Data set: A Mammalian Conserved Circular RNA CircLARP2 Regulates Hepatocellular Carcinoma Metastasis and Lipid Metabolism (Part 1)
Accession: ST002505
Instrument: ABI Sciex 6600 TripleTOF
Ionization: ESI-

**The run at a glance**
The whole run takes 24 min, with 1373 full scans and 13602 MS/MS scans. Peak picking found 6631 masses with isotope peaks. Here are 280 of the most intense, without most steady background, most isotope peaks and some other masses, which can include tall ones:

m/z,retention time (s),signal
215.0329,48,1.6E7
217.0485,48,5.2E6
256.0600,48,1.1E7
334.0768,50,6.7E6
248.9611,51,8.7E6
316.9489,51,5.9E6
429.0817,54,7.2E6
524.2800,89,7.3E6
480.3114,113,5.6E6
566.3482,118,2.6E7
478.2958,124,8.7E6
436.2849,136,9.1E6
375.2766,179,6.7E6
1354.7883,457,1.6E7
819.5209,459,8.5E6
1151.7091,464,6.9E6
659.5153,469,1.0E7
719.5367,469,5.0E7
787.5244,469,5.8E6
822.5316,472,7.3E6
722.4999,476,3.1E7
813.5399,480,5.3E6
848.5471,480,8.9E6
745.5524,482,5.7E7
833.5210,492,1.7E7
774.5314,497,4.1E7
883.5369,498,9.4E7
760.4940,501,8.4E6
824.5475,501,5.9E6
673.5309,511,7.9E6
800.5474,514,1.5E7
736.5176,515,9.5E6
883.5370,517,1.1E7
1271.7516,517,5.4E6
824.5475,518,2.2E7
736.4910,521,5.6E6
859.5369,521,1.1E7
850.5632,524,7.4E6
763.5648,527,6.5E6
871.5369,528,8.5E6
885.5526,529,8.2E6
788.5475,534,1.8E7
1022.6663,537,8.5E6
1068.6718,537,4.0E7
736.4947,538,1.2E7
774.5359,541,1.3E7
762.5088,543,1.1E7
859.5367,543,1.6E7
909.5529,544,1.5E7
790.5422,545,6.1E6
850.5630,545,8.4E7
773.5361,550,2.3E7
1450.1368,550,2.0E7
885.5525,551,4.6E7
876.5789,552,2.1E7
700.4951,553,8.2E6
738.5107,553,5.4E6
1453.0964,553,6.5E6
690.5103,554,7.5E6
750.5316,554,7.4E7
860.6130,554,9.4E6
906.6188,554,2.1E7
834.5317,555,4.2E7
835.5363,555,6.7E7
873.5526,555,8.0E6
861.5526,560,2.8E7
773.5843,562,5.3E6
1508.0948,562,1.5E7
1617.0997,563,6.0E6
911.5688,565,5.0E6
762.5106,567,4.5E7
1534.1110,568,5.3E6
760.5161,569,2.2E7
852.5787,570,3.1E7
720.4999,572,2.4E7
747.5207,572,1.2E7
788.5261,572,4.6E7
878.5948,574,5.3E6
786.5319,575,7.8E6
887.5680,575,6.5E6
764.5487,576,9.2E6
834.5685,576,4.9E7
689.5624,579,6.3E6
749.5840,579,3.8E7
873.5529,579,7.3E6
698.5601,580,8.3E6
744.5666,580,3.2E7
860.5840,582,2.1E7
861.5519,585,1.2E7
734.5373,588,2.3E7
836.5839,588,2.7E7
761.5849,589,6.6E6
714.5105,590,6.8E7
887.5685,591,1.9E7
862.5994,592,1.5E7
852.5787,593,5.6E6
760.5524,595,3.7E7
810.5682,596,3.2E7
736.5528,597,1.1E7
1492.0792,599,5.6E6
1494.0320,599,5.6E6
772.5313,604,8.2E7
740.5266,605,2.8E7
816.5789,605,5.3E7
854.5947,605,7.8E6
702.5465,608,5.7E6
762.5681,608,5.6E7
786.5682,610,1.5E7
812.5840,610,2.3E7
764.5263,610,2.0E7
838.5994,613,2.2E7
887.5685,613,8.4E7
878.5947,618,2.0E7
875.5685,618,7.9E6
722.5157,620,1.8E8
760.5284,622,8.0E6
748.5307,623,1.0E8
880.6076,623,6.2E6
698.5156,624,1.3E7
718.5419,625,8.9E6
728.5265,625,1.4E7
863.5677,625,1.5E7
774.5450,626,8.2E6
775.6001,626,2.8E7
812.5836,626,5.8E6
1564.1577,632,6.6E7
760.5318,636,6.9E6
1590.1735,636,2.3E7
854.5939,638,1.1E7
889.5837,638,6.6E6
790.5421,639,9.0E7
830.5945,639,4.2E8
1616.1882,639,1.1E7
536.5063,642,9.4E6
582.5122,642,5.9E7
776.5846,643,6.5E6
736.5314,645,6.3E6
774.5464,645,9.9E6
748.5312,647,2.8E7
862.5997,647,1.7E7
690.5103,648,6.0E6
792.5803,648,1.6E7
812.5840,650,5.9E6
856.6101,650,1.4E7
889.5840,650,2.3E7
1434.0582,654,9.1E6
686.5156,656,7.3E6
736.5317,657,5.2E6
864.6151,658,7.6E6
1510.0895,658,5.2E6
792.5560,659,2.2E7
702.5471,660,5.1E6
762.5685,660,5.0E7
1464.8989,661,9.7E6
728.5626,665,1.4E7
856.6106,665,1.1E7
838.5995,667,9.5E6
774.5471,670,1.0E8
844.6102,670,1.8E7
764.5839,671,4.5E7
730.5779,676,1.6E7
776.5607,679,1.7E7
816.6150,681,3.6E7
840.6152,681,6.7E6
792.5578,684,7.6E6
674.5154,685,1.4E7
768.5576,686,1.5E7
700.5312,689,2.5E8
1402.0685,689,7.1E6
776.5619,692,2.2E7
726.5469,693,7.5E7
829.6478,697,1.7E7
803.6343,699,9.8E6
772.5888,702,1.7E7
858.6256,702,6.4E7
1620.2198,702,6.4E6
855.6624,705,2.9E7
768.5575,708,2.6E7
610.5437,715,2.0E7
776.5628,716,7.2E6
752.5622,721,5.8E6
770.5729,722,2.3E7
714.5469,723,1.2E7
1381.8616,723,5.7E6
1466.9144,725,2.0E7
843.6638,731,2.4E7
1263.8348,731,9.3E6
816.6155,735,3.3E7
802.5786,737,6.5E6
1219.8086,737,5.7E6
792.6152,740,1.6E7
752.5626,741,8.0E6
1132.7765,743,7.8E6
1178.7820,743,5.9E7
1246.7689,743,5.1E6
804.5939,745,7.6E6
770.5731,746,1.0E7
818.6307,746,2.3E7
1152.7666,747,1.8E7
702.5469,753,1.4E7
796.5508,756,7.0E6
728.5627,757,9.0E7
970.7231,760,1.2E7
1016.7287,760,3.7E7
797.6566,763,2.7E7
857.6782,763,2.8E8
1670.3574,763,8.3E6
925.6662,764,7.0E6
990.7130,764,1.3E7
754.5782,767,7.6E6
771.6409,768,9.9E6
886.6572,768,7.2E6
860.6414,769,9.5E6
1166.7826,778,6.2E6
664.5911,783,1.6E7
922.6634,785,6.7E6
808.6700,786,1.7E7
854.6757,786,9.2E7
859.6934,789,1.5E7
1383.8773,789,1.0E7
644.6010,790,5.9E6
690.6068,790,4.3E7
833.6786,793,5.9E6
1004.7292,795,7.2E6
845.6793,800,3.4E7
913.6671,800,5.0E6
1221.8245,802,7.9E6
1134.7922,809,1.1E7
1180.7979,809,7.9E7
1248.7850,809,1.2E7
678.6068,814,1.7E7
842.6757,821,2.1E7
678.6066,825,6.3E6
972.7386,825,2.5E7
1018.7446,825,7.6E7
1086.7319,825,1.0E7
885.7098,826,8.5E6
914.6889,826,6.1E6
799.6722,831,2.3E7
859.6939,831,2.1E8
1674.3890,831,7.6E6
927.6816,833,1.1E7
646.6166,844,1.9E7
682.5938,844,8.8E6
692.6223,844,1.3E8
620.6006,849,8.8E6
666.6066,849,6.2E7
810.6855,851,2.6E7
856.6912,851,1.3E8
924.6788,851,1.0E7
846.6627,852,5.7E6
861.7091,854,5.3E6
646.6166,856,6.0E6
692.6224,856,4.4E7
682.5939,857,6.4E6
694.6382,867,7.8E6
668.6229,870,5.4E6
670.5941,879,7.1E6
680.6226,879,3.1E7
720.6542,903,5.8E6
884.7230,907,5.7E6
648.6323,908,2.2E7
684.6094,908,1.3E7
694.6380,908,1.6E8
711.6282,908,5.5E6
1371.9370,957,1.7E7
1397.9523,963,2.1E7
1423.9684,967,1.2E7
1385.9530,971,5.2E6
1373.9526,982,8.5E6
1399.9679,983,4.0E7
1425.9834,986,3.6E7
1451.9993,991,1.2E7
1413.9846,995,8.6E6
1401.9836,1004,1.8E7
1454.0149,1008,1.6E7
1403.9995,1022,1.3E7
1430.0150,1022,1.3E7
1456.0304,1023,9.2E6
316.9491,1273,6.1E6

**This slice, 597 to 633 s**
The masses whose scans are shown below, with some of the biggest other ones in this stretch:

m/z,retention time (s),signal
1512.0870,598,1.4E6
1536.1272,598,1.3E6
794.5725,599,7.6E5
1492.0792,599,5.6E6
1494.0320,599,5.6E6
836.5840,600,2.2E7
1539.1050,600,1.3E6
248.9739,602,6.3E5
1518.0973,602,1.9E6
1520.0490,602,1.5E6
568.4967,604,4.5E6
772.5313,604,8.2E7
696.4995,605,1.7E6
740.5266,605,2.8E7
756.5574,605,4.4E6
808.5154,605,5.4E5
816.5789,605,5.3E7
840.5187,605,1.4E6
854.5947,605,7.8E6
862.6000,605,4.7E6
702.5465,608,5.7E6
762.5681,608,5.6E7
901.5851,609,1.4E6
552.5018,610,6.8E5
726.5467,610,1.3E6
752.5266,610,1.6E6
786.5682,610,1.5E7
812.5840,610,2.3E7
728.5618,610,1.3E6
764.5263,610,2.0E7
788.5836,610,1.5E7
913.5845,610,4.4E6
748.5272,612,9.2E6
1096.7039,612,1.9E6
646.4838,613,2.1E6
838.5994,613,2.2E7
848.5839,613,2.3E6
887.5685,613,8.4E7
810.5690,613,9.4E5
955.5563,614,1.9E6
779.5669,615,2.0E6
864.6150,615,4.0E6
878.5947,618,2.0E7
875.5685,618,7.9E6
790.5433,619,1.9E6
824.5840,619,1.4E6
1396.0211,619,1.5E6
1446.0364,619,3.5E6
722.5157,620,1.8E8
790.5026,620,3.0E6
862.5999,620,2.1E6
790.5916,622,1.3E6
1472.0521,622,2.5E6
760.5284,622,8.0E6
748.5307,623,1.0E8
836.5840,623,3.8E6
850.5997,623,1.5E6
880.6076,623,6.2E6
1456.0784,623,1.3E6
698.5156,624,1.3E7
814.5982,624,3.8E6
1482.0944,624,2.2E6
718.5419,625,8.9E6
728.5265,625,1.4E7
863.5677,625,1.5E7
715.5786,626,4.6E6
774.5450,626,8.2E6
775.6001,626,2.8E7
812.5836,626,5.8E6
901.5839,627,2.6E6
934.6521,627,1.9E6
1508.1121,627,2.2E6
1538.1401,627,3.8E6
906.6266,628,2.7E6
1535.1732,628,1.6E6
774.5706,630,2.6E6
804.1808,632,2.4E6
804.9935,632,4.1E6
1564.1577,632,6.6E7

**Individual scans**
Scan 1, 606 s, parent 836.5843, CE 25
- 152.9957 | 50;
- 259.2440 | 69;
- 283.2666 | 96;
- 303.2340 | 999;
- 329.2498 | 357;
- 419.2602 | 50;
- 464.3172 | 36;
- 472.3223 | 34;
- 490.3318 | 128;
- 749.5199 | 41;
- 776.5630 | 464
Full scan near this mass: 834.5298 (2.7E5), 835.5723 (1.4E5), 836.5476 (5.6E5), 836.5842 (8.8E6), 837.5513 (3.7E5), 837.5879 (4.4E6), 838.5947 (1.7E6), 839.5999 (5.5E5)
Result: Composition C47H83NO9P-; not identified further. Confidence 0.98. Class: Glycerophospholipids.
Peaks:
- 776.5630 C45H79NO7P- (C2H4O2 lost)
- 490.3318 C25H49NO6P-
- 419.2602 C28H35O3-
- 329.2498 C22H33O2-
- 303.2340 C20H31O2-
- 259.2440 C19H31-
- 152.9957 C3H6O5P-

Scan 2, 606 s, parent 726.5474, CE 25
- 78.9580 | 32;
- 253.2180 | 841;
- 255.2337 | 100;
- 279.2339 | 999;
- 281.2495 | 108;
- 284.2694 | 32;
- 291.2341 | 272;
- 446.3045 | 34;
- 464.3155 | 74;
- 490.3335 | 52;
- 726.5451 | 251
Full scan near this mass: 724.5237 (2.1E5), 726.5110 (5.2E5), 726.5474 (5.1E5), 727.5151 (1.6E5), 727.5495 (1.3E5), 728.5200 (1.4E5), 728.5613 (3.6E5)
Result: Ion C41H77NO7P-, likely [M-H]- of C41H78NO7P; structure open. Confidence 0.99. Class: Glycerophospholipids.
Peaks:
- 726.5451 C41H77NO7P- precursor
- 464.3155 C23H47NO6P-
- 291.2341 C19H31O2-
- 281.2495 C18H33O2-
- 279.2339 C18H31O2-
- 255.2337 C16H31O2-
- 253.2180 C16H29O2-

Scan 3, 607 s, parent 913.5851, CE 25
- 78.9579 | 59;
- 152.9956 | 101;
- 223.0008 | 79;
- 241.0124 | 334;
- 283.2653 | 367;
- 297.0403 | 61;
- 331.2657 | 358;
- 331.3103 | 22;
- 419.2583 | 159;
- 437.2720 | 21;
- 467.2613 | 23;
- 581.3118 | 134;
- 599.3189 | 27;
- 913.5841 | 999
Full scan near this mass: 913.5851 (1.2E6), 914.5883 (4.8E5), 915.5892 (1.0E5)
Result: phosphatidylinositol; PI 18:0_22:4; C49H87O13P; [M-H]-.
Peaks:
- 913.5841 C49H86O13P- precursor
- 581.3118 C27H50O11P-
- 467.2613 C32H35O3-
- 437.2720 C28H37O4-
- 419.2583 C21H40O6P-
- 331.2657 C22H35O2-
- 297.0403 C16H9O6-
- 283.2653 C18H35O2-
- 241.0124 C6H10O8P-
- 152.9956 C3H6O5P-

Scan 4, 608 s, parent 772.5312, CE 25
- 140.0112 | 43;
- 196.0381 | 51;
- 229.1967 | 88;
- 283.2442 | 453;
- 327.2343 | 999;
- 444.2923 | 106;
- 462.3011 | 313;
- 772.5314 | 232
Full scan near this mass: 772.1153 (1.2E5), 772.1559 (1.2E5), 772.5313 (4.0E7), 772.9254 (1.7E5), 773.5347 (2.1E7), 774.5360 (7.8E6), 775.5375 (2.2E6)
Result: Composition C45H75NO7P-; not identified further. Confidence 1.00. Class: Glycerophospholipids.
Peaks:
- 772.5314 C45H75NO7P- precursor
- 462.3011 C23H45NO6P-
- 327.2343 C22H31O2-
- 283.2442 C21H31-
- 229.1967 C17H25-
- 196.0381 C5H11NO5P-
- 140.0112 C2H7NO4P-

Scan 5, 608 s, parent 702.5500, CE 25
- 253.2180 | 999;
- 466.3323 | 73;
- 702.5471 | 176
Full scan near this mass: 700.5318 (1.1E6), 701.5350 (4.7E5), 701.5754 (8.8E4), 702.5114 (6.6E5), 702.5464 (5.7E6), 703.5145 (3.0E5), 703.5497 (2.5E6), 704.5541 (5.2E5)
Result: Ion C39H77NO7P-, likely [M-H]- of C39H78NO7P; structure open. Confidence 0.99. Class: Glycerophospholipids.
Peaks:
- 702.5471 C39H77NO7P- precursor
- 466.3323 C23H49NO6P-
- 253.2180 C16H29O2-

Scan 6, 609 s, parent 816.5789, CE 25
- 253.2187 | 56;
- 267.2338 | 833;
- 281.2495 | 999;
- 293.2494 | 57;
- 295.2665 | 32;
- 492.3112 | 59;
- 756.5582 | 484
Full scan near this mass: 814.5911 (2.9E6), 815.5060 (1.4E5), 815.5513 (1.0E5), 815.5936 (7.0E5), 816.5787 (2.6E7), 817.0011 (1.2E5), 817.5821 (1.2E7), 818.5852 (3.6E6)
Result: [M+HCOO]- of PC 17:1_18:1, C43H82NO8P (rule-based lipid annotation).
Peaks:
- 756.5582 C42H79NO8P- (C2H4O2 lost)
- 492.3112 C24H47NO7P-
- 293.2494 C19H33O2-
- 281.2495 C18H33O2-
- 267.2338 C17H31O2-
- 253.2187 C16H29O2-

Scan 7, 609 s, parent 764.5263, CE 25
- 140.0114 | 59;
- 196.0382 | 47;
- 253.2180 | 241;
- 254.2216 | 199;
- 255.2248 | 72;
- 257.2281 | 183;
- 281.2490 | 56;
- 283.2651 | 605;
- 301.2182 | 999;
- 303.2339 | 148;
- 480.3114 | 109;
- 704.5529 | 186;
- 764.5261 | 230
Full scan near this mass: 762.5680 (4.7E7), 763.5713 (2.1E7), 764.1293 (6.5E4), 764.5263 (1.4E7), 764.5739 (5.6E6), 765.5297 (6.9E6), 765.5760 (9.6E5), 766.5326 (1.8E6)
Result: phosphatidylethanolamine; PE 18:0_20:5; C43H76NO8P; [M-H]-.
Peaks:
- 764.5261 C43H75NO8P- precursor
- 480.3114 C23H47NO7P-
- 303.2339 C20H31O2-
- 301.2182 C20H29O2-
- 283.2651 C18H35O2-
- 281.2490 C18H33O2-
- 257.2281 C19H29-
- 253.2180 C16H29O2-
- 196.0382 C5H11NO5P-
- 140.0114 C2H7NO4P-

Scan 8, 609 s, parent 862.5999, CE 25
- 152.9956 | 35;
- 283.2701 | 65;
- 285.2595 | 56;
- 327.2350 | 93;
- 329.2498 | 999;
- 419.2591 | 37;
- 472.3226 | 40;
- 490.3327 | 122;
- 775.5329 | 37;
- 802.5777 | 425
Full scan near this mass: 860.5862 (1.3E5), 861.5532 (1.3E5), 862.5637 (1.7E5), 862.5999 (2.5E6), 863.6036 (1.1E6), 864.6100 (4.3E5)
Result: Ion C49H85NO9P-, likely [M+HCOO]- of C48H84NO7P; structure open. Confidence 0.97. Class: Glycerophospholipids.
Peaks:
- 802.5777 C47H81NO7P- (C2H4O2 lost)
- 490.3327 C25H49NO6P-
- 472.3226 C32H42NO2-
- 329.2498 C22H33O2-
- 285.2595 C21H33-

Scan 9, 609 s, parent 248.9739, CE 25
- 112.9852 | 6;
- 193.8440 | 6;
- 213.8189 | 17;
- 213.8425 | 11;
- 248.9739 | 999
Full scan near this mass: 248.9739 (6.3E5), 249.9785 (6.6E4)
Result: Reads as inorganic or metal-containing ion. Confidence 0.65.

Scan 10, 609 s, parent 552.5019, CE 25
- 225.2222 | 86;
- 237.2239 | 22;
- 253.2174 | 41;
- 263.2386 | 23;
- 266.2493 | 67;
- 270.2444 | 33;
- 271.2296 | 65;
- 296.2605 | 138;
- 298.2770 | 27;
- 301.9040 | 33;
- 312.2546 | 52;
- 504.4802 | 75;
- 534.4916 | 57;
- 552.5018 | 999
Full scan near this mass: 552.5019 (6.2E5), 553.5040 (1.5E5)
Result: A weak lead: Cer 34:1;O3, C34H67NO4, [M-H]-. Confidence 0.50.
Peaks:
- 552.5018 C34H66NO4- precursor
- 534.4916 C34H64NO3- (H2O lost)
- 504.4802 C33H62NO2- (CH4O2 lost)
- 312.2546 C18H34NO3-
- 296.2605 C18H34NO2-
- 271.2296 C16H31O3-
- 270.2444 C16H32NO2-
- 266.2493 C17H32NO-
- 263.2386 C18H31O-
- 253.2174 C16H29O2-
- 237.2239 C16H29O-
- 225.2222 C15H29O-

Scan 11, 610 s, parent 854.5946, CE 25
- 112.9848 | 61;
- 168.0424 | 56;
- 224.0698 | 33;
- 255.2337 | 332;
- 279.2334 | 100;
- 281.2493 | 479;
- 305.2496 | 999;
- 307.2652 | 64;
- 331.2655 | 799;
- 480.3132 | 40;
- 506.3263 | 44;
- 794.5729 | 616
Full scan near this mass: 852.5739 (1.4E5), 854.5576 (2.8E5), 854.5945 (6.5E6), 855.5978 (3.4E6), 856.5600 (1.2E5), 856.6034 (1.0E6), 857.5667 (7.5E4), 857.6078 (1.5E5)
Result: PC 38:4, C46H84NO8P, [M+HCOO]-; phosphatidylcholine by its class-specific fragments.
Peaks:
- 794.5729 C45H81NO8P- (C2H4O2 lost)
- 506.3263 C25H49NO7P-
- 331.2655 C22H35O2-
- 307.2652 C20H35O2-
- 305.2496 C20H33O2-
- 281.2493 C18H33O2-
- 279.2334 C18H31O2-
- 255.2337 C16H31O2-

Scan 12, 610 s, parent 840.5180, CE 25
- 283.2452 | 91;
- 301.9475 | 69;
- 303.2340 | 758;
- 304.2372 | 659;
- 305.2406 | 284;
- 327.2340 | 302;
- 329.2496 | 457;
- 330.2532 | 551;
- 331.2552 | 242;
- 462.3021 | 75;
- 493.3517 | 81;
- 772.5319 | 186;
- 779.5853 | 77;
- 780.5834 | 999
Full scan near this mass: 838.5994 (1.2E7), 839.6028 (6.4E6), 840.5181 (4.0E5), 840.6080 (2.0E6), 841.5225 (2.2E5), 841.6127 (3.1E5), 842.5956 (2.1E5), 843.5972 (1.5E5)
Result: Composition C46H76NNaO9P-; not identified further. Confidence 0.98. Class: Glycerophospholipids. Another ion of the same compound would help confirm this. The spectrum may be mixed.
Peaks:
- 772.5319 C45H75NO7P- (CHNaO2 lost)
- 493.3517 C27H50NaO6-
- 462.3021 C30H40NO3-
- 329.2496 C22H33O2-
- 327.2340 C22H31O2-
- 303.2340 C20H31O2-

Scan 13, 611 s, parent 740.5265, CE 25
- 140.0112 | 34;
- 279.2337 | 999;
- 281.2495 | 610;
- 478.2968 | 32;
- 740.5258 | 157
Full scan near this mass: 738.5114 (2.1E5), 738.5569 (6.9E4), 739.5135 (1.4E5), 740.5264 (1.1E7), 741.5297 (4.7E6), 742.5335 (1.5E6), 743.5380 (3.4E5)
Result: PE 18:1_18:2, C41H76NO8P, [M-H]-; phosphatidylethanolamine by its class-specific fragments.
Peaks:
- 740.5258 C41H75NO8P- precursor
- 281.2495 C18H33O2-
- 279.2337 C18H31O2-

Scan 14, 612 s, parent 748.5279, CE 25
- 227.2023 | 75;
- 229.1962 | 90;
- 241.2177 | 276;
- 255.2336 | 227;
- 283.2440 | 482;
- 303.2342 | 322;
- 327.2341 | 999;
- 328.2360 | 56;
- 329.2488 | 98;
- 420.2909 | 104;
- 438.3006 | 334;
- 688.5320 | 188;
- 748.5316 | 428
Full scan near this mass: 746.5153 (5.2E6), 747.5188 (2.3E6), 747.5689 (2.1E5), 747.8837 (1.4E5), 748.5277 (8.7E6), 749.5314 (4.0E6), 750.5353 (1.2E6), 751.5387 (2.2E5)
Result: Appears at about the same time as scan 2, and the two masses fit one molecule, C41H78NO7P, as [M-H]- there and [M+Na-2H]- here. Going by this scan only: Ion C43H75NO7P-, likely [M-H]- of C43H76NO7P; structure open. Confidence 0.91. Class: Glycerophospholipids.
Peaks:
- 748.5316 C43H75NO7P- precursor
- 438.3006 C21H45NO6P-
- 329.2488 C22H33O2-
- 327.2341 C22H31O2-
- 303.2342 C20H31O2-
- 283.2440 C21H31-
- 255.2336 C16H31O2-
- 241.2177 C15H29O2-
- 229.1962 C17H25-
- 227.2023 C14H27O2-

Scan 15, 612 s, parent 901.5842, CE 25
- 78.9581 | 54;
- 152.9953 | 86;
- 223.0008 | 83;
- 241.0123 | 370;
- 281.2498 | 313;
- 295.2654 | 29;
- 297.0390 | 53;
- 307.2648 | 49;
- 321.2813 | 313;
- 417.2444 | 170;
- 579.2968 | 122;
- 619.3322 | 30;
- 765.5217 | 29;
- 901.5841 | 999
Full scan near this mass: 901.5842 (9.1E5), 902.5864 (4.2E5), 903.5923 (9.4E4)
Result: phosphatidylinositol; PI 18:1_21:2; C48H87O13P; [M-H]-.
Peaks:
- 901.5841 C48H86O13P- precursor
- 579.2968 C27H48O11P-
- 417.2444 C28H33O3-
- 321.2813 C21H37O2-
- 307.2648 C20H35O2-
- 297.0390 C9H14O9P-
- 295.2654 C19H35O2-
- 281.2498 C18H33O2-
- 241.0123 C6H10O8P-
- 152.9953 C3H6O5P-

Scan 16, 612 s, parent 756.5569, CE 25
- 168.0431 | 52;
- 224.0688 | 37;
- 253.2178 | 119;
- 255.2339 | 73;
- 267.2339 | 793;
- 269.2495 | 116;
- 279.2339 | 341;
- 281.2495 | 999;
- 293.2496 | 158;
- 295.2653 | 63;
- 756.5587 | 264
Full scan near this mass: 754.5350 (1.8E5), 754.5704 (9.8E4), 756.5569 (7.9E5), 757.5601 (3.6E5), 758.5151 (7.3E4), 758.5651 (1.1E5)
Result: Elutes with scan 6, whose fragments include this mass, so it may be a piece formed before the scan. Without that clue: Composition C42H79NO8P-; not identified further. Confidence 0.99. Class: Glycerophospholipids.
Peaks:
- 756.5587 C42H79NO8P- precursor
- 295.2653 C19H35O2-
- 293.2496 C19H33O2-
- 281.2495 C18H33O2-
- 279.2339 C18H31O2-
- 269.2495 C17H33O2-
- 267.2339 C17H31O2-
- 255.2339 C16H31O2-
- 253.2178 C16H29O2-
- 168.0431 C4H11NO4P-

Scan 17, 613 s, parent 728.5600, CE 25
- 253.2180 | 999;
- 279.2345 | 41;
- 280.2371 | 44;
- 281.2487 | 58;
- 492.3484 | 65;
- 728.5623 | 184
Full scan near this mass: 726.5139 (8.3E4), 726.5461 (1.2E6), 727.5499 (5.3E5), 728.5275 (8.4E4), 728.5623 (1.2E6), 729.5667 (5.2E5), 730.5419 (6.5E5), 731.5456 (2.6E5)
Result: Ion C41H79NO7P-, likely [M-H]- of C41H80NO7P; structure open. Confidence 0.95. Class: Glycerophospholipids.
Peaks:
- 728.5623 C41H79NO7P- precursor
- 492.3484 C25H51NO6P-
- 281.2487 C18H33O2-
- 279.2345 C18H31O2-
- 253.2180 C16H29O2-

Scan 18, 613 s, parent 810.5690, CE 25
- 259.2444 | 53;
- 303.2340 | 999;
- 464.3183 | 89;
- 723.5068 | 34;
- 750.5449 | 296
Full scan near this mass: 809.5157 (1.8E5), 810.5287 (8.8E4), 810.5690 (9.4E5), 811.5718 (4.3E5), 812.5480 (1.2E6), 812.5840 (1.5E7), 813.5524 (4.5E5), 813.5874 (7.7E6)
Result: Ion C45H81NO9P-, likely [M+HCOO]- of C44H80NO7P; structure open. Confidence 0.96. Class: Glycerophospholipids.
Peaks:
- 750.5449 C43H77NO7P- (C2H4O2 lost)
- 303.2340 C20H31O2-
- 259.2444 C19H31-

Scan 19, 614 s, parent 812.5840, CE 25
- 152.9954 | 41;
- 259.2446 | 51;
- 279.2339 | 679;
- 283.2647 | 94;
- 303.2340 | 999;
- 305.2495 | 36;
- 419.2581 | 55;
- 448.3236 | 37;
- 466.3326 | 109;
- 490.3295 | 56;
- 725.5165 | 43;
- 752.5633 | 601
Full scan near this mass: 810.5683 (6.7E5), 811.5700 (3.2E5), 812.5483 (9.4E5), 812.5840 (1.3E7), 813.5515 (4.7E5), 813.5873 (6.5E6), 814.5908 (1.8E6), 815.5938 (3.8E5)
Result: Ion C45H83NO9P-, likely [M+HCOO]- of C44H82NO7P; structure open. Confidence 0.92. Class: Glycerophospholipids.
Peaks:
- 752.5633 C43H79NO7P- (C2H4O2 lost)
- 725.5165 C41H74O8P- (C4H9NO lost)
- 466.3326 C23H49NO6P-
- 419.2581 C21H40O6P-
- 303.2340 C20H31O2-
- 283.2647 C18H35O2-
- 279.2339 C18H31O2-
- 259.2446 C19H31-
- 152.9954 C3H6O5P-

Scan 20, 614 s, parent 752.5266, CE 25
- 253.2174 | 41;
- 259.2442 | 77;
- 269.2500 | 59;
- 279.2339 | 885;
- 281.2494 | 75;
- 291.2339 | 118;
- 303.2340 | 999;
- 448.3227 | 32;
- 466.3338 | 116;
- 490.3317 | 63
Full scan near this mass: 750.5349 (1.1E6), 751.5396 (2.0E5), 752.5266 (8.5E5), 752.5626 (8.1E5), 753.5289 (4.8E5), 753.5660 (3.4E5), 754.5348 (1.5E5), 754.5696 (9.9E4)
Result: Ion C42H75NO8P-, likely [M-H]- of C42H76NO8P; structure open. Confidence 0.99. Class: Glycerophospholipids.
Peaks:
- 490.3317 C25H49NO6P-
- 303.2340 C20H31O2-
- 291.2339 C19H31O2-
- 281.2494 C18H33O2-
- 279.2339 C18H31O2-
- 269.2500 C17H33O2-
- 259.2442 C19H31-
- 253.2174 C16H29O2-

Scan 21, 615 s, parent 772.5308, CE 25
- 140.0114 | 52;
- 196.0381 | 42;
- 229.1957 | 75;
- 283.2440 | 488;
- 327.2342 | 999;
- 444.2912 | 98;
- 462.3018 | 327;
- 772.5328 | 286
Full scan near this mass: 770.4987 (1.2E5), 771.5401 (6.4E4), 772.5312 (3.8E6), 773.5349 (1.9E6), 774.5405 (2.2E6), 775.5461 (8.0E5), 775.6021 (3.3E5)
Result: Ion C45H75NO7P-, likely [M-H]- of C45H76NO7P; structure open. Confidence 0.99. Class: Glycerophospholipids.
Peaks:
- 772.5328 C45H75NO7P- precursor
- 462.3018 C30H40NO3-
- 327.2342 C22H31O2-
- 283.2440 C21H31-
- 196.0381 C5H11NO5P-
- 140.0114 C2H7NO4P-

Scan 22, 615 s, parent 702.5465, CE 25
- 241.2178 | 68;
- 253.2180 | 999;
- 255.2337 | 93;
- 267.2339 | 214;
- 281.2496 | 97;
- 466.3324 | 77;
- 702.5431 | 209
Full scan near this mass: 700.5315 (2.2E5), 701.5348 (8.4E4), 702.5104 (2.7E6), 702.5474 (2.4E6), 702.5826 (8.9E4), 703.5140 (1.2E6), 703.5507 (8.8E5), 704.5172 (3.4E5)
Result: Lipid PC O-31:1 (C39H78NO7P, [M-H]-); chains and positions are not fixed. Confidence 0.95.
Peaks:
- 702.5431 C39H77NO7P- precursor
- 466.3324 C23H49NO6P-
- 281.2496 C18H33O2-
- 267.2339 C17H31O2-
- 255.2337 C16H31O2-
- 253.2180 C16H29O2-
- 241.2178 C15H29O2-

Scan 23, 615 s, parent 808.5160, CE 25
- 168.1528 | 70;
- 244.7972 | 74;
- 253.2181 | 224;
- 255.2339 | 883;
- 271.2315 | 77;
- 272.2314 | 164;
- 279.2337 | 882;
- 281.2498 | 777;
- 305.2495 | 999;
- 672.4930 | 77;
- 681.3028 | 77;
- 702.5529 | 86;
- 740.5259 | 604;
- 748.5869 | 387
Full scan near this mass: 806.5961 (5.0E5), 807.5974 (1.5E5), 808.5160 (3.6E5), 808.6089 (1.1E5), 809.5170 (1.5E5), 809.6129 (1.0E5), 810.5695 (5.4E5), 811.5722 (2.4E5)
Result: Appears at about the same time as scan 13, and together they fit one molecule, C41H76NO8P, as [M-H]- there and [M-H+HCOONa]- here. Going by this scan only: Composition C44H75NO10P-; not identified further. Confidence 0.92. Class: Glycerophospholipids.
Peaks:
- 305.2495 C20H33O2-
- 281.2498 C18H33O2-
- 279.2337 C18H31O2-
- 255.2339 C16H31O2-
- 253.2181 C16H29O2-

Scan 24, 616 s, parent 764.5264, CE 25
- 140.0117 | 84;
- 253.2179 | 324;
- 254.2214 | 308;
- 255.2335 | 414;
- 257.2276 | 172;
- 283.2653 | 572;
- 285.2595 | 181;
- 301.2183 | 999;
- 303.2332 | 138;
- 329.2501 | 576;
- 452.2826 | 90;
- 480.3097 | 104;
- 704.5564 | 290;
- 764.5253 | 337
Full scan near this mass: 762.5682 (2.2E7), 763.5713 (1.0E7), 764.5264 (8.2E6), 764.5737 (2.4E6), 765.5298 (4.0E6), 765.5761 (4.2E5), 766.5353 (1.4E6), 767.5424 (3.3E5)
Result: Level 3: PE 38:5 | C43H76NO8P | [M-H]-.
Peaks:
- 764.5253 C43H75NO8P- precursor
- 480.3097 C23H47NO7P-
- 329.2501 C22H33O2-
- 303.2332 C20H31O2-
- 301.2183 C20H29O2-
- 285.2595 C21H33-
- 283.2653 C18H35O2-
- 257.2276 C19H29-
- 255.2335 C16H31O2-
- 253.2179 C16H29O2-
- 140.0117 C2H7NO4P-

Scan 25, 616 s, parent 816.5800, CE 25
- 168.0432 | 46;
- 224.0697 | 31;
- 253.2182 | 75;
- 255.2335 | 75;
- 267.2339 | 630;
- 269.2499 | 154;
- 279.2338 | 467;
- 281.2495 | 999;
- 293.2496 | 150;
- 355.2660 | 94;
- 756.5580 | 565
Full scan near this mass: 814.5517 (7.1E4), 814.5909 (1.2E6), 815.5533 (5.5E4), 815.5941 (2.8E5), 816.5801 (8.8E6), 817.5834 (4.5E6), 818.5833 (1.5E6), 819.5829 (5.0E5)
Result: Level 3: PC 17:1_18:1 | C43H82NO8P | [M+HCOO]-.
Peaks:
- 756.5580 C42H79NO8P- (C2H4O2 lost)
- 355.2660 C24H35O2-
- 293.2496 C19H33O2-
- 281.2495 C18H33O2-
- 279.2338 C18H31O2-
- 269.2499 C17H33O2-
- 267.2339 C17H31O2-
- 255.2335 C16H31O2-
- 253.2182 C16H29O2-
- 168.0432 C4H11NO4P-

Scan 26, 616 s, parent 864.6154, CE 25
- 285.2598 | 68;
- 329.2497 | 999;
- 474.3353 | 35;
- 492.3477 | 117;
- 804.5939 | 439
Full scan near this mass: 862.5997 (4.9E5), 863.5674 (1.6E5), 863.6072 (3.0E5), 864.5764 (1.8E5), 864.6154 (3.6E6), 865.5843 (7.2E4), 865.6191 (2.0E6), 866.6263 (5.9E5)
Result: Ion C49H87NO9P-, likely [M+HCOO]- of C48H86NO7P; structure open. Confidence 0.97. Class: Glycerophospholipids.
Peaks:
- 804.5939 C47H83NO7P- (C2H4O2 lost)
- 492.3477 C25H51NO6P-
- 329.2497 C22H33O2-
- 285.2598 C21H33-

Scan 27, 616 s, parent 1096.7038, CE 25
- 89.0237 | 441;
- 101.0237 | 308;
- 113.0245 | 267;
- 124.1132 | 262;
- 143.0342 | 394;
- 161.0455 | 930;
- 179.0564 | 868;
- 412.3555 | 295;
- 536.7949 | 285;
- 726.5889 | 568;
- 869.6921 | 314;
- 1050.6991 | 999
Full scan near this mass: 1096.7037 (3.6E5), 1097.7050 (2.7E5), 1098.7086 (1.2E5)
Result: Composition C55H102NO20-; not identified further. Confidence 0.98. Class: Sphingolipids.
Peaks:
- 1050.6991 C54H100NO18- (CH2O2 lost)
- 869.6921 C54H93O8-
- 726.5889 C42H80NO8-
- 179.0564 C6H11O6-
- 161.0455 C6H9O5-
- 124.1132 C8H14N-
- 113.0245 C5H5O3-
- 89.0237 C3H5O3-

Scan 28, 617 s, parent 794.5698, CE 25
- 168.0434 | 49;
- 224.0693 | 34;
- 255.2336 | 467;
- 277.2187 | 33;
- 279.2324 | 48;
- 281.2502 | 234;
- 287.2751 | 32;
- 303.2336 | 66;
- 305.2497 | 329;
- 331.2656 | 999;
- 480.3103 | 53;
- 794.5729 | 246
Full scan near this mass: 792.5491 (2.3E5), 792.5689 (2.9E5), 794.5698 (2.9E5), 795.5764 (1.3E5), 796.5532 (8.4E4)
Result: Ion C45H81NO8P-, likely [M-H]- of C45H82NO8P; structure open. Confidence 0.97. Class: Glycerophospholipids.
Chance of each structure for C45H82NO8P [M-H]-:
- PE-NMe2(16:0/22:4(7Z,10Z,13Z,16Z)), CCCCCC=CCC=CCC=CCC=CCCCCCC(=O)OC(COC(=O)CCCCCCCCCCCCCCC)COP(=O)(O)OCCN(C)C (0.17)
- PE-NMe2(22:4(7Z,10Z,13Z,16Z)/16:0), CCCCCC=CCC=CCC=CCC=CCCCCCC(=O)OCC(COP(=O)(O)OCCN(C)C)OC(=O)CCCCCCCCCCCCCCC (0.11)
- PE-NMe2(20:3(8Z,11Z,14Z)/18:1(9Z)), CCCCCC=CCC=CCC=CCCCCCCC(=O)OCC(COP(=O)(O)OCCN(C)C)OC(=O)CCCCCCCC=CCCCCCCCC (0.05)
- something else (0.67)
Peaks:
- 794.5729 C45H81NO8P- precursor
- 480.3103 C23H47NO7P-
- 331.2656 C22H35O2-
- 305.2497 C20H33O2-
- 303.2336 C20H31O2-
- 281.2502 C18H33O2-
- 255.2336 C16H31O2-
- 168.0434 C4H11NO4P-

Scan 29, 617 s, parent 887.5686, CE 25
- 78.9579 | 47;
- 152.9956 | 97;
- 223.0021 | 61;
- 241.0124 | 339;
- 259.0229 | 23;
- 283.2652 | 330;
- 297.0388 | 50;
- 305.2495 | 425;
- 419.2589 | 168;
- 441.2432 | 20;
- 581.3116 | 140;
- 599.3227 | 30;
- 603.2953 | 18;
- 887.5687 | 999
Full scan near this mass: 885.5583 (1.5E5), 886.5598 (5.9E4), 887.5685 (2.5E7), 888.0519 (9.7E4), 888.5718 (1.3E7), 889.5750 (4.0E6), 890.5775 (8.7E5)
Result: [M-H]- of PI 18:0_20:3, C47H85O13P (rule-based lipid annotation).
Peaks:
- 887.5687 C47H84O13P- precursor
- 603.2953 C29H48O11P-
- 599.3227 C27H52O12P-
- 581.3116 C27H50O11P-
- 441.2432 C23H38O6P-
- 419.2589 C21H40O6P-
- 305.2495 C20H33O2-
- 297.0388 C9H14O9P-
- 283.2652 C18H35O2-
- 259.0229 C6H12O9P-
- 241.0124 C6H10O8P-
- 223.0021 C6H8O7P-
- 152.9956 C3H6O5P-

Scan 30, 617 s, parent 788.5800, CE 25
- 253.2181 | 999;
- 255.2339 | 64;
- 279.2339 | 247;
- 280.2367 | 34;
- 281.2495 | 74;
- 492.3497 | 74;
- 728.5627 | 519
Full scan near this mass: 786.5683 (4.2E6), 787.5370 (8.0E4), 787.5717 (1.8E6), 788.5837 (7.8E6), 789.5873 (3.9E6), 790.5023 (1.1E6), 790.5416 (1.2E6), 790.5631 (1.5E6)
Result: Ion C43H83NO9P-, likely [M+HCOO]- of C42H82NO7P; structure open. Confidence 0.96. Class: Glycerophospholipids.
Peaks:
- 728.5627 C41H79NO7P- (C2H4O2 lost)
- 281.2495 C18H33O2-
- 279.2339 C18H31O2-
- 255.2339 C16H31O2-
- 253.2181 C16H29O2-

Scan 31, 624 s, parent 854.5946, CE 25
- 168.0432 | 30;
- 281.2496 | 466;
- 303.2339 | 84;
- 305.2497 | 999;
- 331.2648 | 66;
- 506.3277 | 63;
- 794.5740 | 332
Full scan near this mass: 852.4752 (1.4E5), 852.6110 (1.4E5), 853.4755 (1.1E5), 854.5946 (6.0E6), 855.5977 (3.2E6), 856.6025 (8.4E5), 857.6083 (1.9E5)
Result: [M+HCOO]- of PC 18:1_20:3, C46H84NO8P (rule-based lipid annotation).
Peaks:
- 794.5740 C45H81NO8P- (C2H4O2 lost)
- 506.3277 C25H49NO7P-
- 331.2648 C22H35O2-
- 305.2497 C20H33O2-
- 303.2339 C20H31O2-
- 281.2496 C18H33O2-

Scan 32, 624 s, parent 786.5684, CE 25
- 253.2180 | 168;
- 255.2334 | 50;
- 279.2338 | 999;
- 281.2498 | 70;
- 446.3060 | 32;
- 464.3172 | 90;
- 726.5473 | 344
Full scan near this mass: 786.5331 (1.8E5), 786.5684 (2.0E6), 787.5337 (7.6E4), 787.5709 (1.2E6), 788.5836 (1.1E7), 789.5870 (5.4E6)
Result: Lipid PC O-34:3 (C42H80NO7P, [M+HCOO]-); chains and positions are not fixed. Confidence 0.96.
Peaks:
- 726.5473 C41H77NO7P- (C2H4O2 lost)
- 464.3172 C23H47NO6P-
- 281.2498 C18H33O2-
- 279.2338 C18H31O2-
- 255.2334 C16H31O2-
- 253.2180 C16H29O2-

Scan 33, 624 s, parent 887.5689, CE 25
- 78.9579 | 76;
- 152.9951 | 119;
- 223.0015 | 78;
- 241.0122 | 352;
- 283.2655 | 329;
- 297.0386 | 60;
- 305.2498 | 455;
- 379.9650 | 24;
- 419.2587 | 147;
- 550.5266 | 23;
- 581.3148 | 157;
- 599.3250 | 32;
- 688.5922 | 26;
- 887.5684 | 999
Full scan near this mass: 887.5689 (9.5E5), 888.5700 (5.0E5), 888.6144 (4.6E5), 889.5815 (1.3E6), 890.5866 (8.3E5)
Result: [M-H]- of PI 18:0_20:3, C47H85O13P (rule-based lipid annotation).
Peaks:
- 887.5684 C47H84O13P- precursor
- 419.2587 C21H40O6P-
- 305.2498 C20H33O2-
- 297.0386 C9H14O9P-
- 283.2655 C18H35O2-
- 241.0122 C6H10O8P-
- 223.0015 C6H8O7P-

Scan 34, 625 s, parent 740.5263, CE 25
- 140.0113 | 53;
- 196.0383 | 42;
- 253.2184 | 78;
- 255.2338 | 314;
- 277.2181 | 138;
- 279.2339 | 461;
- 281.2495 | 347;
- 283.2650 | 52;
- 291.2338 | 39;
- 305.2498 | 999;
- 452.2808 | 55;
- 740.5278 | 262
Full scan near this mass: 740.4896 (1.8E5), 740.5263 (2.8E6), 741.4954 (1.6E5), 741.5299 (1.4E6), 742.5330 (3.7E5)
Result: phosphatidylethanolamine; PE 36:3; C41H76NO8P; [M-H]-.
Peaks:
- 740.5278 C41H75NO8P- precursor
- 452.2808 C21H43NO7P-
- 305.2498 C20H33O2-
- 283.2650 C18H35O2-
- 281.2495 C18H33O2-
- 279.2339 C18H31O2-
- 277.2181 C18H29O2-
- 255.2338 C16H31O2-
- 253.2184 C16H29O2-
- 196.0383 C5H11NO5P-
- 140.0113 C2H7NO4P-

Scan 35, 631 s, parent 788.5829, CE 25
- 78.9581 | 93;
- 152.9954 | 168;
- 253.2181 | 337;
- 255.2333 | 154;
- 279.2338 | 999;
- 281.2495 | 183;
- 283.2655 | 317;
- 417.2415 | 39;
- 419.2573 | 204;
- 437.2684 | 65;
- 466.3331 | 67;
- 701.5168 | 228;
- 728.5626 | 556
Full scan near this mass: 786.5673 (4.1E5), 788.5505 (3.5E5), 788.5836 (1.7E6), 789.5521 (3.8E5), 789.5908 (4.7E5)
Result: Tentative composition C43H83NO9P-. Confidence 0.82. Class: Glycerophospholipids.
Peaks:
- 728.5626 C41H79NO7P- (C2H4O2 lost)
- 701.5168 C42H72NO5P-•
- 437.2684 C21H42O7P-
- 419.2573 C21H40O6P-
- 283.2655 C18H35O2-
- 281.2495 C18H33O2-
- 279.2338 C18H31O2-
- 255.2333 C16H31O2-
- 253.2181 C16H29O2-
- 152.9954 C3H6O5P-

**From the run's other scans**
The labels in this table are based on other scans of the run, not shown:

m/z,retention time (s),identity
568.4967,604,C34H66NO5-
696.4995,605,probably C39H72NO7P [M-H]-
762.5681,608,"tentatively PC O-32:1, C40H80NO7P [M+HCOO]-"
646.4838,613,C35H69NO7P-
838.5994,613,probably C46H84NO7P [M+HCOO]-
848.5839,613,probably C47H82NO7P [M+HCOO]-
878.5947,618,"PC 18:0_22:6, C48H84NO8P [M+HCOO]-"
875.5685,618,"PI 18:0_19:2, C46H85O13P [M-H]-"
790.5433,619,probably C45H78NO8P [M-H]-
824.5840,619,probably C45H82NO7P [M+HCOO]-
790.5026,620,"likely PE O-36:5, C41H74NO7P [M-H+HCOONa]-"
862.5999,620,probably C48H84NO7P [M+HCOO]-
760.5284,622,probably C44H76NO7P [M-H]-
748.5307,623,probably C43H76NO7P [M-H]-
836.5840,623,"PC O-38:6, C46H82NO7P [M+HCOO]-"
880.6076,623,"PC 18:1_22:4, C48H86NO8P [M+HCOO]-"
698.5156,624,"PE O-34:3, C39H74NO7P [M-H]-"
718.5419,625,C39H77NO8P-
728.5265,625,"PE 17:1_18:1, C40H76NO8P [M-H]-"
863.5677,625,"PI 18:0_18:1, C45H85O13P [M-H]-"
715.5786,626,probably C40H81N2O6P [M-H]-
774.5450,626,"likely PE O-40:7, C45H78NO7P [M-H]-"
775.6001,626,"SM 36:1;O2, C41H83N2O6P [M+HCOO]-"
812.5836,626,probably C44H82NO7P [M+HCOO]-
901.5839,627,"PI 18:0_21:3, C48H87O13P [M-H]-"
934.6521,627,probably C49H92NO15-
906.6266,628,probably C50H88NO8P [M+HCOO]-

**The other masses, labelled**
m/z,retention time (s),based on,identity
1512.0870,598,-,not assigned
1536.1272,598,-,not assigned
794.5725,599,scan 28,probably C45H82NO8P [M-H]-
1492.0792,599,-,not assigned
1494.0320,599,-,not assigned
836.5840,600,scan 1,C47H83NO9P-
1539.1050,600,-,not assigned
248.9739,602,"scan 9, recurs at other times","probably an inorganic or metal-containing ion (perhaps background, or a peak's tail)"
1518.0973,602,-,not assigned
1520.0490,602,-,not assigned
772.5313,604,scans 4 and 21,probably C45H76NO7P [M-H]-
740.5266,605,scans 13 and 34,"PE 18:1_18:2, C41H76NO8P [M-H]-"
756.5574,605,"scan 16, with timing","C42H79NO8P-, probably an in-source fragment of the molecule that gives 816.5789 (PC 17:1_18:1)"
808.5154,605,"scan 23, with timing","C44H75NO10P-, though it may just be [M-H+HCOONa]- of the molecule that gives 740.5266 (PE 18:1_18:2)"
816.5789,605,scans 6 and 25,"PC 17:1_18:1, C43H82NO8P [M+HCOO]-"
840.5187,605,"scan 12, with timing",probably [M-H+HCOONa]- of the molecule that gives 772.5313 (C45H76NO7P)
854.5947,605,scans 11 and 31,"PC 38:4, C46H84NO8P [M+HCOO]-"
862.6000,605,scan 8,probably C48H84NO7P [M+HCOO]-
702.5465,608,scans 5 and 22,"PC O-31:1, C39H78NO7P [M-H]-"
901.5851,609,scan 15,"PI 18:1_21:2, C48H87O13P [M-H]-"
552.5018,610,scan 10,"tentatively Cer 34:1;O3, C34H67NO4 [M-H]-"
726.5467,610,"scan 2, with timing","C41H77NO7P-, probably an in-source fragment of the molecule that gives 786.5682 (PC O-34:3)"
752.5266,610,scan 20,probably C42H76NO8P [M-H]-
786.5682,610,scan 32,"PC O-34:3, C42H80NO7P [M+HCOO]-"
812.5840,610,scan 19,probably C44H82NO7P [M+HCOO]-
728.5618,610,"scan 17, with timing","C41H79NO7P-, probably an in-source fragment of the molecule that gives 788.5836 (C42H82NO7P)"
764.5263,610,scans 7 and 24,"PE 18:0_20:5, C43H76NO8P [M-H]-"
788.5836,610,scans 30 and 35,probably C42H82NO7P [M+HCOO]-
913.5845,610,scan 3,"PI 18:0_22:4, C49H87O13P [M-H]-"
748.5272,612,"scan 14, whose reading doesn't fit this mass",not assigned
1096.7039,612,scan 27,C55H102NO20-
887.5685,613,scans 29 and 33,"PI 18:0_20:3, C47H85O13P [M-H]-"
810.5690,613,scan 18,probably C44H80NO7P [M+HCOO]-
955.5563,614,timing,probably [M-H+HCOONa]- of the molecule that gives 887.5685 (PI 18:0_20:3)
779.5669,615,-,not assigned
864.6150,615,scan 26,probably C48H86NO7P [M+HCOO]-
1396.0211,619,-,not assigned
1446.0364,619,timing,probably [2M-H]- of the molecule that gives 790.5026 (likely PE O-36:5)
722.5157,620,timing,probably [M-H]- of the molecule that gives 790.5026 (likely PE O-36:5)
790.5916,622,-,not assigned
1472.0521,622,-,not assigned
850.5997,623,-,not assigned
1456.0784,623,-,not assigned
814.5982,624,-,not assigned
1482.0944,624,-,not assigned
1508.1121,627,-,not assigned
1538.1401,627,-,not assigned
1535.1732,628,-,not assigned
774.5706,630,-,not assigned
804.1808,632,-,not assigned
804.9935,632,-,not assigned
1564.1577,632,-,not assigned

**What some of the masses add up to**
- At 604 s, 2 masses probably come from one molecule, C45H76NO7P: 772.5313 [M-H]- and 840.5187 [M-H+HCOONa]-.
- At 605 s, 2 masses probably come from one molecule, PC 17:1_18:1 (C43H82NO8P): 816.5789 [M+HCOO]- and 756.5574 fragment.
- At 610 s, 2 masses probably come from one molecule, PC O-34:3 (C42H80NO7P): 786.5682 [M+HCOO]- and 726.5467 fragment.
- At 610 s, 2 masses probably come from one molecule, C42H82NO7P: 788.5836 [M+HCOO]- and 728.5618 fragment.
- At 613 s, 2 masses probably come from one molecule, PI 18:0_20:3 (C47H85O13P): 887.5685 [M-H]- and 955.5563 [M-H+HCOONa]-.
- At 620 s, 3 masses probably come from one molecule, likely PE O-36:5 (C41H74NO7P): 790.5026 [M-H+HCOONa]-, 722.5157 [M-H]- and 1446.0364 [2M-H]-.